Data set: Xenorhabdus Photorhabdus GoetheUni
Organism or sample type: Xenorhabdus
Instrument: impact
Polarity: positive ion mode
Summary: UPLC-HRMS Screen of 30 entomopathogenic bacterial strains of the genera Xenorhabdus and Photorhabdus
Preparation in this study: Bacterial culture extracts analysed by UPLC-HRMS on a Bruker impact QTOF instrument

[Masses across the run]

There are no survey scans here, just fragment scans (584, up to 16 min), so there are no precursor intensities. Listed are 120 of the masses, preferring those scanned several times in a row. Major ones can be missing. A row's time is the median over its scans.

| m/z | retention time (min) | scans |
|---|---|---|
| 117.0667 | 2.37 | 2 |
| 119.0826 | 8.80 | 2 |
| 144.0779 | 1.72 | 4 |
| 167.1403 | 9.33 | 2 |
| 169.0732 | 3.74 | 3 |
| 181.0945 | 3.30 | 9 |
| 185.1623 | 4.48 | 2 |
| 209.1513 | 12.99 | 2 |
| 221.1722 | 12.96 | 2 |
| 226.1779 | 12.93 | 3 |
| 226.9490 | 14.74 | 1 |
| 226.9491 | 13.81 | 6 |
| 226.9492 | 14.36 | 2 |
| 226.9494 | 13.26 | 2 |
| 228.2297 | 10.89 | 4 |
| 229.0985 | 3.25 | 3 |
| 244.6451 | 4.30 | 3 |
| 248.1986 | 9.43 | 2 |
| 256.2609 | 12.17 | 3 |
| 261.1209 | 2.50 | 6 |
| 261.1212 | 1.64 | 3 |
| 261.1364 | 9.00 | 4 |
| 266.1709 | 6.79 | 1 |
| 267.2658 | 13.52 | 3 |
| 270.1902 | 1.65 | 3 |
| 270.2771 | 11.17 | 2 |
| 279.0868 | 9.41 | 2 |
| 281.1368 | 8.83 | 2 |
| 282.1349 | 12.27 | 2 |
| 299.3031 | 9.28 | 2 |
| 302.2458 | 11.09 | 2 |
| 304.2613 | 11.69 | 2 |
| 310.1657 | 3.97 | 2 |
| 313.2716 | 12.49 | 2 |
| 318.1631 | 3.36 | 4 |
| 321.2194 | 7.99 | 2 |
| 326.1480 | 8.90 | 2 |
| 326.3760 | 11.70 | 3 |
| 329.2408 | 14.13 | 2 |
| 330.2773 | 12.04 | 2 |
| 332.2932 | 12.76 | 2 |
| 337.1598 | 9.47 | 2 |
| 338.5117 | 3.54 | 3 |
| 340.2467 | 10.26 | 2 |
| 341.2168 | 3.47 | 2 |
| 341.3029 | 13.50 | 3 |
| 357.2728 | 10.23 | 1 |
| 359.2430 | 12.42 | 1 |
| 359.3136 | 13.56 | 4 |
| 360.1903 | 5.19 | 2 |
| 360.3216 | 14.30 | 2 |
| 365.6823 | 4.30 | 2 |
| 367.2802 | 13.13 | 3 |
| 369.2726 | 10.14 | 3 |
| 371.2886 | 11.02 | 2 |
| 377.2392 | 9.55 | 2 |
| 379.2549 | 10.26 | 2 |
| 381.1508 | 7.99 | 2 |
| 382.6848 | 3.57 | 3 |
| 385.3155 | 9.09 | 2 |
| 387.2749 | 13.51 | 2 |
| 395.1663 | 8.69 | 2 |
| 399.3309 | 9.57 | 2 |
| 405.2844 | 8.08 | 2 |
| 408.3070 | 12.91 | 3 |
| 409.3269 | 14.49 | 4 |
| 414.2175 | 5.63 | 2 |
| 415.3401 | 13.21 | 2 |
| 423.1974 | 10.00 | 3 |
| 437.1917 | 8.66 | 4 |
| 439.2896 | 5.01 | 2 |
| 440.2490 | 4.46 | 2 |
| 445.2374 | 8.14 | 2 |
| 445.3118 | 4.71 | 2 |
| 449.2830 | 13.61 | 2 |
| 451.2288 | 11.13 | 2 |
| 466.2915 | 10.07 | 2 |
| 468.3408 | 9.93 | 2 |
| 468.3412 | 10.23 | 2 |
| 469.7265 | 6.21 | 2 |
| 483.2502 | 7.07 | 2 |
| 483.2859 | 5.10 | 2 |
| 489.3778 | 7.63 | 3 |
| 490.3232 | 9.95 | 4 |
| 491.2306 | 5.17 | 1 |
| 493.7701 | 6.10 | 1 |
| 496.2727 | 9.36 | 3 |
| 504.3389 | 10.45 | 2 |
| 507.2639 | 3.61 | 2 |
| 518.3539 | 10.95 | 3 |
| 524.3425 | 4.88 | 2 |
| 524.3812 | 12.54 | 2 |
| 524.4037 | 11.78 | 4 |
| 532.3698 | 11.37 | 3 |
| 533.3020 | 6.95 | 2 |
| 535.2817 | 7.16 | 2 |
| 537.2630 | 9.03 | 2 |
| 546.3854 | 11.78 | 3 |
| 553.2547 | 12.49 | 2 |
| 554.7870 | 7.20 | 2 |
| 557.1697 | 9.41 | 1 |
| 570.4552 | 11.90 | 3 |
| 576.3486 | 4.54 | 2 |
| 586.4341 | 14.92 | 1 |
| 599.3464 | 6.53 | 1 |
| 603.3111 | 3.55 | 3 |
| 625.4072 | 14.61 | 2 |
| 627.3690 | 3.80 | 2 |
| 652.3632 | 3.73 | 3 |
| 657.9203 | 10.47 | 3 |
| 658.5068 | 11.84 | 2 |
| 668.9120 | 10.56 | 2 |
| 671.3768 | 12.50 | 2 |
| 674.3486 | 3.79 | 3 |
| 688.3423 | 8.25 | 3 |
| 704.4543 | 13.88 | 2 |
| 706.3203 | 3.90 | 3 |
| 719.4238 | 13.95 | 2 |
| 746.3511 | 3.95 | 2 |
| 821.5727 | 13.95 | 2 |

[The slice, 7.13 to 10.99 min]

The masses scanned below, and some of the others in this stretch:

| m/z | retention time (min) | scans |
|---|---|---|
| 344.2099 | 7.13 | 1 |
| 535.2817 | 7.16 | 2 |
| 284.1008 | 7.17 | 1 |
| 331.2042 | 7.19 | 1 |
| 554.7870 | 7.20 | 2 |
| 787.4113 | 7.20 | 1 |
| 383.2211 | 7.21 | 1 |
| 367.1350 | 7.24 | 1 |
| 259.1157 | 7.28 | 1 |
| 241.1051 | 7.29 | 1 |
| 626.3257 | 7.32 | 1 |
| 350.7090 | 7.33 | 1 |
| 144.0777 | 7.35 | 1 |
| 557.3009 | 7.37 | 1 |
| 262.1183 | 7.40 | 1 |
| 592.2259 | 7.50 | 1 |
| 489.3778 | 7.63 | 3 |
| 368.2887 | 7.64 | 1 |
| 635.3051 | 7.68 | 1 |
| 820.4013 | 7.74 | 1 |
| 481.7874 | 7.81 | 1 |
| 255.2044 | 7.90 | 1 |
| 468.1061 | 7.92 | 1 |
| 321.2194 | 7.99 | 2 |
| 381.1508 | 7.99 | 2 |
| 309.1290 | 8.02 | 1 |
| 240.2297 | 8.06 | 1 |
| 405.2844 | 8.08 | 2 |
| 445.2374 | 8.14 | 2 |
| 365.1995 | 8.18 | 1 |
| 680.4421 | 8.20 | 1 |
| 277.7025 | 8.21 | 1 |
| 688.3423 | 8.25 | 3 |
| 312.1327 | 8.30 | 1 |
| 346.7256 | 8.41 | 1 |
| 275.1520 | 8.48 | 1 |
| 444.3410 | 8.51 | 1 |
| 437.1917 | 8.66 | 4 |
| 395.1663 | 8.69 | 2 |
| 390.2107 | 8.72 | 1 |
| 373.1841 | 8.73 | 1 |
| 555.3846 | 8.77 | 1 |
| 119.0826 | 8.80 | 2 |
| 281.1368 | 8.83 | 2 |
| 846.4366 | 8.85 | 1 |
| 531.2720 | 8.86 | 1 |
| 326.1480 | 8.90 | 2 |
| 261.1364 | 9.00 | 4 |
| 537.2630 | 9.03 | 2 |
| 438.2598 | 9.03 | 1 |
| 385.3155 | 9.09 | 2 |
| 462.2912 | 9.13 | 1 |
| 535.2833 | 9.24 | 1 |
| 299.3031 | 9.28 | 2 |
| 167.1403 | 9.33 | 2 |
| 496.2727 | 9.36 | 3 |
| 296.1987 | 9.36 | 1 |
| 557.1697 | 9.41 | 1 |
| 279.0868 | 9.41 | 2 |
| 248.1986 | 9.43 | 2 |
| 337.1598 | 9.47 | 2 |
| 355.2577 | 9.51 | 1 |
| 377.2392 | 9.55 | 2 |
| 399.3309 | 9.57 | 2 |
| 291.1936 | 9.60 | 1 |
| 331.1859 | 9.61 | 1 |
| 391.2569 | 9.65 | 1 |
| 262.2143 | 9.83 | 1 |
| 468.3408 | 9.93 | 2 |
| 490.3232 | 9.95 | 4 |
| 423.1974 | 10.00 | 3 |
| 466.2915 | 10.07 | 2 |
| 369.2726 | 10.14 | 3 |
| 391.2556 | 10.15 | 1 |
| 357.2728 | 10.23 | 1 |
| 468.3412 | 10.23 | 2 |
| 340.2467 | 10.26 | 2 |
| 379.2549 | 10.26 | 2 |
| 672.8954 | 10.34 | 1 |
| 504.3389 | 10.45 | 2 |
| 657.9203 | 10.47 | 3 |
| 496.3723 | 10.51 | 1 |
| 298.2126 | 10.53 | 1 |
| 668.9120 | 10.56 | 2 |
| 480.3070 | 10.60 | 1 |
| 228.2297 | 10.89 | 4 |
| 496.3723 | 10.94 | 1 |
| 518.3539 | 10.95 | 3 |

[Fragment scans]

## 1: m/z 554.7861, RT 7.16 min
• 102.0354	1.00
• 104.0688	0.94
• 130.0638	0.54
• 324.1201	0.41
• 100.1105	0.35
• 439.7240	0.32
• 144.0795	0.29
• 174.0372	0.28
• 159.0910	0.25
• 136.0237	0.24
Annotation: By mass alone: 144.0795 C10H10N+, 130.0638 C9H8N+. Commonly read as 130.0638 (indole methylene), though other structures fit. No confident formula. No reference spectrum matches.

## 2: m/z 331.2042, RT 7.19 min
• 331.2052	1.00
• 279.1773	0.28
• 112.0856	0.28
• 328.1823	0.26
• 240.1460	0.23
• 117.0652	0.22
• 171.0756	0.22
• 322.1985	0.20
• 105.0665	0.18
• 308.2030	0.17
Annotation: By mass alone: 117.0652 C4H9N2O2+, 112.0856 C5H10N3+. No confident formula. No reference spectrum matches.

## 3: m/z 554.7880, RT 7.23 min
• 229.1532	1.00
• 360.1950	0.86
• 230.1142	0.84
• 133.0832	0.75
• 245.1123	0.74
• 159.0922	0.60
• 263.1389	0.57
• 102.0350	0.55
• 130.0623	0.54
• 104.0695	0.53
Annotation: By mass alone: 104.0695 C4H10NO2+. No confident formula. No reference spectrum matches.

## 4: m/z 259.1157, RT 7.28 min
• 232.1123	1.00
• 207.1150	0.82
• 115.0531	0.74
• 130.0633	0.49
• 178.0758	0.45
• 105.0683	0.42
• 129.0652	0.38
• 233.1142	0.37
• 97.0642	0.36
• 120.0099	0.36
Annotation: Precursor loses C6H10O5 to 97.0642. By mass alone: 129.0652 C5H9N2O2+, 115.0531 C9H7+, 97.0642 C6H9O+. No confident formula. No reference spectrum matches.

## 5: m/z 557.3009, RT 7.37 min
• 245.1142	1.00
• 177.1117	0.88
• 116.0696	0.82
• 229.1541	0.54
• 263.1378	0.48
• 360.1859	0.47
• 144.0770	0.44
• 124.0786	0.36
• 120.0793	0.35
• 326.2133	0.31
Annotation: By mass alone: 120.0793 C8H10N+, 116.0696 C5H10NO2+. Commonly read as 120.0793 (phenylalanine immonium), though other structures fit. No confident formula. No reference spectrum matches.

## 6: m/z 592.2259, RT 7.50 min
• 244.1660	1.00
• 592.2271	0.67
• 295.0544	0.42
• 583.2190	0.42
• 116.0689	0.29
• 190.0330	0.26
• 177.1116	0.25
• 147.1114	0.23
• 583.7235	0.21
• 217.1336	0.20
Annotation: By mass alone: 147.1114 C6H15N2O2+. No confident formula. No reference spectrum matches.

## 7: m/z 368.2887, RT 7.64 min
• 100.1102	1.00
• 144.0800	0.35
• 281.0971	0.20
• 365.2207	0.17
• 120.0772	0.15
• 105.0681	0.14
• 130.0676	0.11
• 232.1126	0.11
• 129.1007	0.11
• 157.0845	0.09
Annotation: By mass alone: 157.0845 C8H13O3+, 144.0800 C10H10N+. No confident formula. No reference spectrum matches.

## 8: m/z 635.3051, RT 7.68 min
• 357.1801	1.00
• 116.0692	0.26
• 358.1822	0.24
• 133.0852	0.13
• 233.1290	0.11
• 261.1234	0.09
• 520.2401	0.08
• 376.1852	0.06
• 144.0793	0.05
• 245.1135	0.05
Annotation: Tentative composition C34H43N4O8+. The call may need more than this one scan.
Annotated peaks:
- 520.2401: C29H34N3O6+
- 357.1801: C23H23N3O+•
- 144.0793: C10H10N+
- 116.0692: C5H10NO2+

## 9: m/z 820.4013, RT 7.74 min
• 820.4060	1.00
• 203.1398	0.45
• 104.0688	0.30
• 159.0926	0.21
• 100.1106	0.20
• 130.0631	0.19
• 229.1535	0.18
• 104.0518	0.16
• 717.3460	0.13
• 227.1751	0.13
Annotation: By mass alone: 100.1106 C6H14N+. No confident formula. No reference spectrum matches.

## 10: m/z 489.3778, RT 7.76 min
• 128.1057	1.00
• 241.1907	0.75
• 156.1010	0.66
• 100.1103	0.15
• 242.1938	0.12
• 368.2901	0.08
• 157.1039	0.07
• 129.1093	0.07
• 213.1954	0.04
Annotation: By mass alone: 156.1010 C8H14NO2+, 128.1057 C7H14NO+. No confident formula. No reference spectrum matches.

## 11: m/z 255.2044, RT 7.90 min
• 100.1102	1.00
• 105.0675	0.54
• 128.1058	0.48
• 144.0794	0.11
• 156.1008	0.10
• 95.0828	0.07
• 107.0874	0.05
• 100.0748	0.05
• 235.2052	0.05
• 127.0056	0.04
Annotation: By mass alone: 156.1008 C8H14NO2+, 128.1058 C7H14NO+. No confident formula. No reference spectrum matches.

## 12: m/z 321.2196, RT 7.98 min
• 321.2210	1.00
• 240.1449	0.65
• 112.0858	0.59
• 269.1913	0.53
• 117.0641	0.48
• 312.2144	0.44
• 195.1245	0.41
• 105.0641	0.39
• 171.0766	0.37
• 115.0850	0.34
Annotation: By mass alone: 115.0850 C5H11N2O+, 112.0858 C5H10N3+. No confident formula. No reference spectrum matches.

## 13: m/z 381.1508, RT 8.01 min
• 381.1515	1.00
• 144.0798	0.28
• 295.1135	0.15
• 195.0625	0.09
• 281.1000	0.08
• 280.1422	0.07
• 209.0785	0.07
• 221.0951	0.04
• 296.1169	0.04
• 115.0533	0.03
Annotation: By mass alone: 144.0798 C10H10N+, 115.0533 C9H7+. No confident formula. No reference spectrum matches.

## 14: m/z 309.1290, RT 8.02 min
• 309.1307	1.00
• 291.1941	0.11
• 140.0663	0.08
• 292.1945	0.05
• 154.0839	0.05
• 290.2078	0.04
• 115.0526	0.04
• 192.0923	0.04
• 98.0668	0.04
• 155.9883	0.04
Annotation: By mass alone: 115.0526 C9H7+. No confident formula. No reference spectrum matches.

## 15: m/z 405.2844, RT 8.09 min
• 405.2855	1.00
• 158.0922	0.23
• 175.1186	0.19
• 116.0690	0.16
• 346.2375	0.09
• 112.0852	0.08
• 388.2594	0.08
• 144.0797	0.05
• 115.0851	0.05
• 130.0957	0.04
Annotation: Tentative formulas, best first: C22H37N4O3+ 0.91. If right, neutral C22H36N4O3, [M+H]+. Under C22H37N4O3+: assigned product ions: 144.0797 C10H10N+, 130.0957 C5H12N3O+, 116.0690 C5H10NO2+, 115.0851 C5H11N2O+, 112.0852 C5H10N3+. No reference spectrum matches.

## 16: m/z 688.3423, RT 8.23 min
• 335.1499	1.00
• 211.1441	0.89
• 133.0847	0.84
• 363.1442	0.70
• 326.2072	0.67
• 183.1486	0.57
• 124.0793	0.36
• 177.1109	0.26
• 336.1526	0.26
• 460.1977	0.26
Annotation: By mass alone: 133.0847 C6H13O3+. Commonly read as 133.0847 (polyethylene glycol unit), though other structures fit. No confident formula. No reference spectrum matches.

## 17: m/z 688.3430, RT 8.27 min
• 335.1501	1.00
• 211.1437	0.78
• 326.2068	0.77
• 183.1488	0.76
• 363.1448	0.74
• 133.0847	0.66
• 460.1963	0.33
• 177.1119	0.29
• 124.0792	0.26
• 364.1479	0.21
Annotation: By mass alone: 133.0847 C6H13O3+. Commonly read as 133.0847 (polyethylene glycol unit), though other structures fit. No confident formula. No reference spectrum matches.

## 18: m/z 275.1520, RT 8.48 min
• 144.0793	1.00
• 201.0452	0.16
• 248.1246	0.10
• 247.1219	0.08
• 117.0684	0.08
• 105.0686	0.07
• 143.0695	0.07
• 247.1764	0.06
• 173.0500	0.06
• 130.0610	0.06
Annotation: Likely formula C19H18N2 ([M+H]+, ion C19H19N2+). This scan alone may not settle the call.
Annotated peaks:
- 247.1219: C17H15N2+
- 144.0793: C10H10N+
- 117.0684: C9H9+
- 105.0686: C8H9+

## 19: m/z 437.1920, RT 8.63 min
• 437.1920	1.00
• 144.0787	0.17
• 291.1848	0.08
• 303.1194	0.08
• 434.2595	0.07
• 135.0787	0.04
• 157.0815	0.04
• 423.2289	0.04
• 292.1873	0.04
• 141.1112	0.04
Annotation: Tentative composition C24H30NaO6+. This scan alone may not settle the call.

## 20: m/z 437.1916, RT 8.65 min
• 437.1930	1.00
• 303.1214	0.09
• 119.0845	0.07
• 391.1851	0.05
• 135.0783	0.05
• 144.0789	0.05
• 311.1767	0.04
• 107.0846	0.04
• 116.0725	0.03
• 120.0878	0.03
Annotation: Precursor loses CH2O2 to 391.1851. By mass alone: 144.0789 C10H10N+, 119.0845 C9H11+, 107.0846 C8H11+. No confident formula. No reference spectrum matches.

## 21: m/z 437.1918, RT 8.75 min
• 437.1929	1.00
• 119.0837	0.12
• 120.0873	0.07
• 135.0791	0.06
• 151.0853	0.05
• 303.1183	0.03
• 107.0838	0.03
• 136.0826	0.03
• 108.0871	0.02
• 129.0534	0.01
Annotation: By mass alone: 151.0853 C8H11N2O+, 135.0791 C9H11O+, 129.0534 C6H9O3+. No confident formula. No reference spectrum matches.

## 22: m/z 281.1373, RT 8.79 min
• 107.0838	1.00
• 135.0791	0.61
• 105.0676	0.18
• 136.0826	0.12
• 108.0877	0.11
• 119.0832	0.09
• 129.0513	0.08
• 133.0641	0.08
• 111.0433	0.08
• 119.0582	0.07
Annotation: Ion formula C15H21O5+; adduct and structure open. This scan alone may not settle the call.
Annotated peaks:
- 135.0791: C9H11O+
- 133.0641: C9H9O+
- 111.0433: C6H7O2+
- 107.0838: C8H11+

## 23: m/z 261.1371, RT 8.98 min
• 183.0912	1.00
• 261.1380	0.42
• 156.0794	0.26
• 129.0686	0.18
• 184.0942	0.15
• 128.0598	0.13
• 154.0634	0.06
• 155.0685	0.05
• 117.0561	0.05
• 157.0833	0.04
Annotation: Ion formula C18H17N2+; adduct and structure open. This scan alone may not settle the call.

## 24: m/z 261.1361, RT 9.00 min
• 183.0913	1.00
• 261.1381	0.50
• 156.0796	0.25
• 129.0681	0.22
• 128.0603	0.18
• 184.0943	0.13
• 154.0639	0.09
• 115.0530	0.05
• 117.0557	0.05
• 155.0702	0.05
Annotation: By mass alone: 156.0796 C11H10N+, 129.0681 C10H9+. No confident formula. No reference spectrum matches.

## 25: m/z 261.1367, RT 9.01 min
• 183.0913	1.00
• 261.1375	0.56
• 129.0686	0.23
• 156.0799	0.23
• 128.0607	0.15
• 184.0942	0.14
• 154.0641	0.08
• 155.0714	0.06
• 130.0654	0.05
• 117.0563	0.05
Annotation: Ion formula C18H17N2+; adduct and structure open.

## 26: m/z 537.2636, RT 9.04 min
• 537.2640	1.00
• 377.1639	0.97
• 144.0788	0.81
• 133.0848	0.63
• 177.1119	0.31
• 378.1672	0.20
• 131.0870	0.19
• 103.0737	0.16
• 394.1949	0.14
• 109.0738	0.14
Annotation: By mass alone: 133.0848 C6H13O3+. Commonly read as 133.0848 (polyethylene glycol unit), though other structures fit. No confident formula. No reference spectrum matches.

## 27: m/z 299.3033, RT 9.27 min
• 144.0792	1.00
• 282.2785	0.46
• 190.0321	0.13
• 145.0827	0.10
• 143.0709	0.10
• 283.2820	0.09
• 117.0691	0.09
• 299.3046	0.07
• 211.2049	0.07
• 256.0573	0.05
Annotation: No confident formula. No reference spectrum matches.

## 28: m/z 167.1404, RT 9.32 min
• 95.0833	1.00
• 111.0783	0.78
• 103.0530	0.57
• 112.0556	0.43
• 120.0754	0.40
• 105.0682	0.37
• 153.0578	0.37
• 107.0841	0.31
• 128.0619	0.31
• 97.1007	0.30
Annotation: Precursor loses C4H8 to 111.0783. By mass alone: 107.0841 C8H11+, 97.1007 C7H13+. No confident formula. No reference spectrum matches.

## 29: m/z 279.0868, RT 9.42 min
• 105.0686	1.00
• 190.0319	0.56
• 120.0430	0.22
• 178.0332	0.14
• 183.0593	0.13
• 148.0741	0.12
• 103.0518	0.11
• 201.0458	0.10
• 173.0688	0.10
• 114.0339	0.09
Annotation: By mass alone: 105.0686 C8H9+. No confident formula. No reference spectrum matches.

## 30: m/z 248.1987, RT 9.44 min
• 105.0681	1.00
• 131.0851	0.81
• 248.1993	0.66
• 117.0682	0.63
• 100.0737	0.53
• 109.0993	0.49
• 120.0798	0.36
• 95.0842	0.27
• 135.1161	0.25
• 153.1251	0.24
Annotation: [M+H]+ of C16H25NO; best candidate, uncertain: 10-phenyldecanamide, NC(=O)CCCCCCCCCc1ccccc1. Class: Benzene and substituted derivatives.
Annotated peaks:
- 248.1993: C16H26NO+ (precursor)
- 135.1161: C10H15+
- 131.0851: C10H11+
- 120.0798: C8H10N+
- 117.0682: C9H9+
- 109.0993: C8H13+
- 105.0681: C8H9+
- 95.0842: C7H11+
Chance of each structure for C16H25NO [M+H]+:
- 10-phenyldecanamide, NC(=O)CCCCCCCCCc1ccccc1: 0.63
- not listed: 0.37

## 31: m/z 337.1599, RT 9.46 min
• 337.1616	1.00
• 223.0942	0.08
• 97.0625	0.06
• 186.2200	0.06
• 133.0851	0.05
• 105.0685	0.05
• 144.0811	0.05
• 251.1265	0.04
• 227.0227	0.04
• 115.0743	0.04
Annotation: By mass alone: 133.0851 C6H13O3+, 115.0743 C6H11O2+, 105.0685 C8H9+. Commonly read as 133.0851 (polyethylene glycol unit), though other structures fit. No confident formula. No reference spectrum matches.

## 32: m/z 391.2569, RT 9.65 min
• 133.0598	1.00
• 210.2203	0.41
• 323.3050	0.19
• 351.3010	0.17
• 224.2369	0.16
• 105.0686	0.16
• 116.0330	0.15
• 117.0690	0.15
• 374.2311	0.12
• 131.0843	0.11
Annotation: Tentative formulas, best first: C22H35N2O4+ 0.85. If right, neutral C22H34N2O4, [M+H]+. Under C22H35N2O4+: assigned ions: 210.2203 C14H28N+, 133.0598 C4H9N2O3+, 131.0843 C10H11+, 117.0690 C9H9+, 116.0330 C4H6NO3+, 105.0686 C8H9+. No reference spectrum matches.

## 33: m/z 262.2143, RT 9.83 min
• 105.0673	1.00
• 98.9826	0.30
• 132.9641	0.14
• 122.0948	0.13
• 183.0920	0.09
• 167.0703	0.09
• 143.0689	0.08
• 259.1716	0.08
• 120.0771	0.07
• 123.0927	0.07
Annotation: Tentative composition C17H28NO+. This scan alone may not settle the call. Much of the strong signal is not assigned to this ion.

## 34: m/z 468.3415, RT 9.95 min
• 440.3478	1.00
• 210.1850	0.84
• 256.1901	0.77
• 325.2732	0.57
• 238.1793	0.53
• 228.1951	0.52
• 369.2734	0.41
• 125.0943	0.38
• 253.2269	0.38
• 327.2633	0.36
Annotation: [M+H]+ of C25H45N3O5; probably Xefoampeptide D, CCCCC1CC(=O)NC(CC(C)C)C(=O)NC(CC(C)C)C(=O)NC(C(C)(C)C)C(=O)O1 or a near isomer.

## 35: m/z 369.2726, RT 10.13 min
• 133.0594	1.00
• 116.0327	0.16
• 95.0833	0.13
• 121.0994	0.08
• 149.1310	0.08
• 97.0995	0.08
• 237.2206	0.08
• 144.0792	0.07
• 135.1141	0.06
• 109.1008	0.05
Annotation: By mass alone: 149.1310 C11H17+, 144.0792 C10H10N+, 116.0327 C4H6NO3+, 109.1008 C8H13+. Tentative formulas, best first: C20H37N2O4+ 0.45. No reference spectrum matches.

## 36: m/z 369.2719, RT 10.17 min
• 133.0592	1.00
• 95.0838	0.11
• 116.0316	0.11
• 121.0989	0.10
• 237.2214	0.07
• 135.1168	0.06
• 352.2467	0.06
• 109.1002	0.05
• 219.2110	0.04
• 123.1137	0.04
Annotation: Tentative formulas, best first: C20H37N2O4+ 0.72. If right, neutral C20H36N2O4, [M+H]+. Under C20H37N2O4+: fragments: 352.2467 C20H34NO4+, 133.0592 C4H9N2O3+, 109.1002 C8H13+, 95.0838 C7H11+. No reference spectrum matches.

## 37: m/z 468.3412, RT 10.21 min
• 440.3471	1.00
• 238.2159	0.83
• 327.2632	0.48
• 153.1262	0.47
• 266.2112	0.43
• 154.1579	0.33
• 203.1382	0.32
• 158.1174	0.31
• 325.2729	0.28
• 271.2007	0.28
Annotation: Tentative composition C25H46N3O5+. Another ion of the same compound would help confirm this.

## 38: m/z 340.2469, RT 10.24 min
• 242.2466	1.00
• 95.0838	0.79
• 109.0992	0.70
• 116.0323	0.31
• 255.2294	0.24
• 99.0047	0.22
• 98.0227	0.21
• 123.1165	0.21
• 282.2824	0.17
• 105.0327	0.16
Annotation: By mass alone: 98.0227 C4H4NO2+. No confident formula. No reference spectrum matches.

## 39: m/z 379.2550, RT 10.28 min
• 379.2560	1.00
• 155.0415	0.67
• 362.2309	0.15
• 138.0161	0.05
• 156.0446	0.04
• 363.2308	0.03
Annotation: Tentative formulas, best first: C19H36N2NaO4+ 0.98. If right, neutral C19H36N2O4, [M+Na]+. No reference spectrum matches.

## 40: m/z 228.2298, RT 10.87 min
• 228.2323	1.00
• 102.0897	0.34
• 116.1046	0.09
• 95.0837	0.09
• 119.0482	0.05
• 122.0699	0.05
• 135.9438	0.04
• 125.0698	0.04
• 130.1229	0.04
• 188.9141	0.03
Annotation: No confident formula. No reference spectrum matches.

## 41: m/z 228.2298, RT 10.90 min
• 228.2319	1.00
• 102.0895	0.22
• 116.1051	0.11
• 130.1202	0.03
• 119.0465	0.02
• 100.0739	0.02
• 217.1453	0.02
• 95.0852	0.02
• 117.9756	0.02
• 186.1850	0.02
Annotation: No confident formula. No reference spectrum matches.

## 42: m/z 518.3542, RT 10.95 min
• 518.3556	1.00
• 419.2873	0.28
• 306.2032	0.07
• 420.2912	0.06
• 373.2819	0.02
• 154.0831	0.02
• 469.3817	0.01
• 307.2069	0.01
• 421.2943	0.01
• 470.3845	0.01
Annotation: Tentative formulas, best first: C27H49N3NaO5+ 0.12. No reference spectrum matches.

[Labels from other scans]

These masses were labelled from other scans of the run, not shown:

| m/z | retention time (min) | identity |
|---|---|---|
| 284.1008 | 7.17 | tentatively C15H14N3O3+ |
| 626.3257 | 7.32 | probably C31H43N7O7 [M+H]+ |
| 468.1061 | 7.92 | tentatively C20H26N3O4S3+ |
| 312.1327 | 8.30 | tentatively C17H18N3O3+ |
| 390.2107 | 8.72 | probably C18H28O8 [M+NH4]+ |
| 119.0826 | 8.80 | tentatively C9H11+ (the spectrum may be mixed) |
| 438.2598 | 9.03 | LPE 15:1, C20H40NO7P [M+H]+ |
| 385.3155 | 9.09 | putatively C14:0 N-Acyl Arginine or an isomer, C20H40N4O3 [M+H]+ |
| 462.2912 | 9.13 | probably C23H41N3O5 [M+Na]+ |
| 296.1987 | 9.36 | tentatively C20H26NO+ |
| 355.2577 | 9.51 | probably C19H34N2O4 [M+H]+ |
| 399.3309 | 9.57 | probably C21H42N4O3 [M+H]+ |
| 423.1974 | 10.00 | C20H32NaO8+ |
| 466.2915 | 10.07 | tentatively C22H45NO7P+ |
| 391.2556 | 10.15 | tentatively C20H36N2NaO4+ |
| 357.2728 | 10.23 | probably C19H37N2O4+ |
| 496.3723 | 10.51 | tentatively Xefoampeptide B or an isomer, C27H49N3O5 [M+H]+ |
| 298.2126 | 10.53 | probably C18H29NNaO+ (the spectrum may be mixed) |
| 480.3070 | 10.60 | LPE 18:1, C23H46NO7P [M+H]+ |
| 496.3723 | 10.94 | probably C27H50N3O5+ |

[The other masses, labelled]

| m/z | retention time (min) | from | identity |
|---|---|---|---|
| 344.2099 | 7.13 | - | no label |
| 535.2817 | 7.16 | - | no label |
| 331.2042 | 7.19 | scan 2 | no label |
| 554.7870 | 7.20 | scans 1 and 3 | no label |
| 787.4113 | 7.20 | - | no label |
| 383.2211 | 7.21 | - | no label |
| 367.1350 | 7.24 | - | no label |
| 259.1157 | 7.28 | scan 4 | no label |
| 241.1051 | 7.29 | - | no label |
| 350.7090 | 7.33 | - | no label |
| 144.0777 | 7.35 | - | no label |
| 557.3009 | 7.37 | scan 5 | no label |
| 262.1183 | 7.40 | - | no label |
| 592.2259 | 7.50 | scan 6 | no label |
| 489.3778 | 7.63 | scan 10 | no label |
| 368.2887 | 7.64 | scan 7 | no label |
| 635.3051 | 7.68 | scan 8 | tentatively C34H43N4O8+ |
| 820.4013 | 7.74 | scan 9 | no label |
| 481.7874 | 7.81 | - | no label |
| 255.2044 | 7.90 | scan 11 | no label |
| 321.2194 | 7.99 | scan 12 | no label |
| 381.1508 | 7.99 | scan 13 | no label |
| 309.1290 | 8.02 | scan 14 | no label |
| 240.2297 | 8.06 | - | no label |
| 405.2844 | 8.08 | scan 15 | no label |
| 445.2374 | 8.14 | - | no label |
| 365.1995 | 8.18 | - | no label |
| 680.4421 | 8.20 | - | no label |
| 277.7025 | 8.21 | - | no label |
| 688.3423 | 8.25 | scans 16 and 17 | no label |
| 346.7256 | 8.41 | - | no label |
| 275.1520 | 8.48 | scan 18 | probably C19H18N2 [M+H]+ |
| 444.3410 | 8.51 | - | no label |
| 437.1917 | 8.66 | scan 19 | tentatively C24H30NaO6+ |
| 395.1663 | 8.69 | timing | probably [M+Na]+ of the molecule that gives 390.2107 (C18H28O8) |
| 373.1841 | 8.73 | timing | probably [M+H]+ of the molecule that gives 390.2107 (C18H28O8) |
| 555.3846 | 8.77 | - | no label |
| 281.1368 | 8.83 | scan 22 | probably C15H21O5+ |
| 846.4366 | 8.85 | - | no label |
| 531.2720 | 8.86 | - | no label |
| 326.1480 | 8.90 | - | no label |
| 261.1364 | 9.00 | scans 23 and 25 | probably C18H17N2+ |
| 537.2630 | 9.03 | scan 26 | no label |
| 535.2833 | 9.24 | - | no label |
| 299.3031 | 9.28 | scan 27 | no label |
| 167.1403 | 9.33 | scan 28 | no label |
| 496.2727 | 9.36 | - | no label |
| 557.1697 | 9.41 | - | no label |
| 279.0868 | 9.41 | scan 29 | no label |
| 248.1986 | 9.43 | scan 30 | tentatively 10-phenyldecanamide, C16H25NO [M+H]+ |
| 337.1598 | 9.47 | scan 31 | no label |
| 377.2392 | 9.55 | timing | probably [M+Na]+ of the molecule that gives 355.2577 (C19H34N2O4) |
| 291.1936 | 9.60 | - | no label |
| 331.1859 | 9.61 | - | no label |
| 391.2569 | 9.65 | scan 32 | no label |
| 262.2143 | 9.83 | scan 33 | tentatively C17H28NO+ (the spectrum may be mixed) |
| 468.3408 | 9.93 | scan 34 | likely Xefoampeptide D or an isomer, C25H45N3O5 [M+H]+ |
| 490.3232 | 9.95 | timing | probably [M+Na]+ of the molecule that gives 468.3408 (likely Xefoampeptide D or an isomer) |
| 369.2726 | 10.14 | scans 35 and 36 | no label |
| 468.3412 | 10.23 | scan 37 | tentatively C25H46N3O5+ |
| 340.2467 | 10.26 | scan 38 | no label |
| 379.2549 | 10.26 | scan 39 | no label |
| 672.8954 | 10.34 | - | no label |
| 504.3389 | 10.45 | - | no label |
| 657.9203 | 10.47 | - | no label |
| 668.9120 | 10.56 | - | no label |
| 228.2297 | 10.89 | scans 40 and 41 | no label |
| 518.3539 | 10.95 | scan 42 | no label |

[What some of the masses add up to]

- At 8.72 min, 3 masses probably come from one molecule, C18H28O8: 390.2107 [M+NH4]+, 373.1841 [M+H]+ and 395.1663 [M+Na]+.
- At 9.51 min, 2 masses probably come from one molecule, C19H34N2O4: 355.2577 [M+H]+ and 377.2392 [M+Na]+.
- At 9.93 min, 2 masses probably come from one molecule, likely Xefoampeptide D or an isomer (C25H45N3O5): 468.3408 [M+H]+ and 490.3232 [M+Na]+.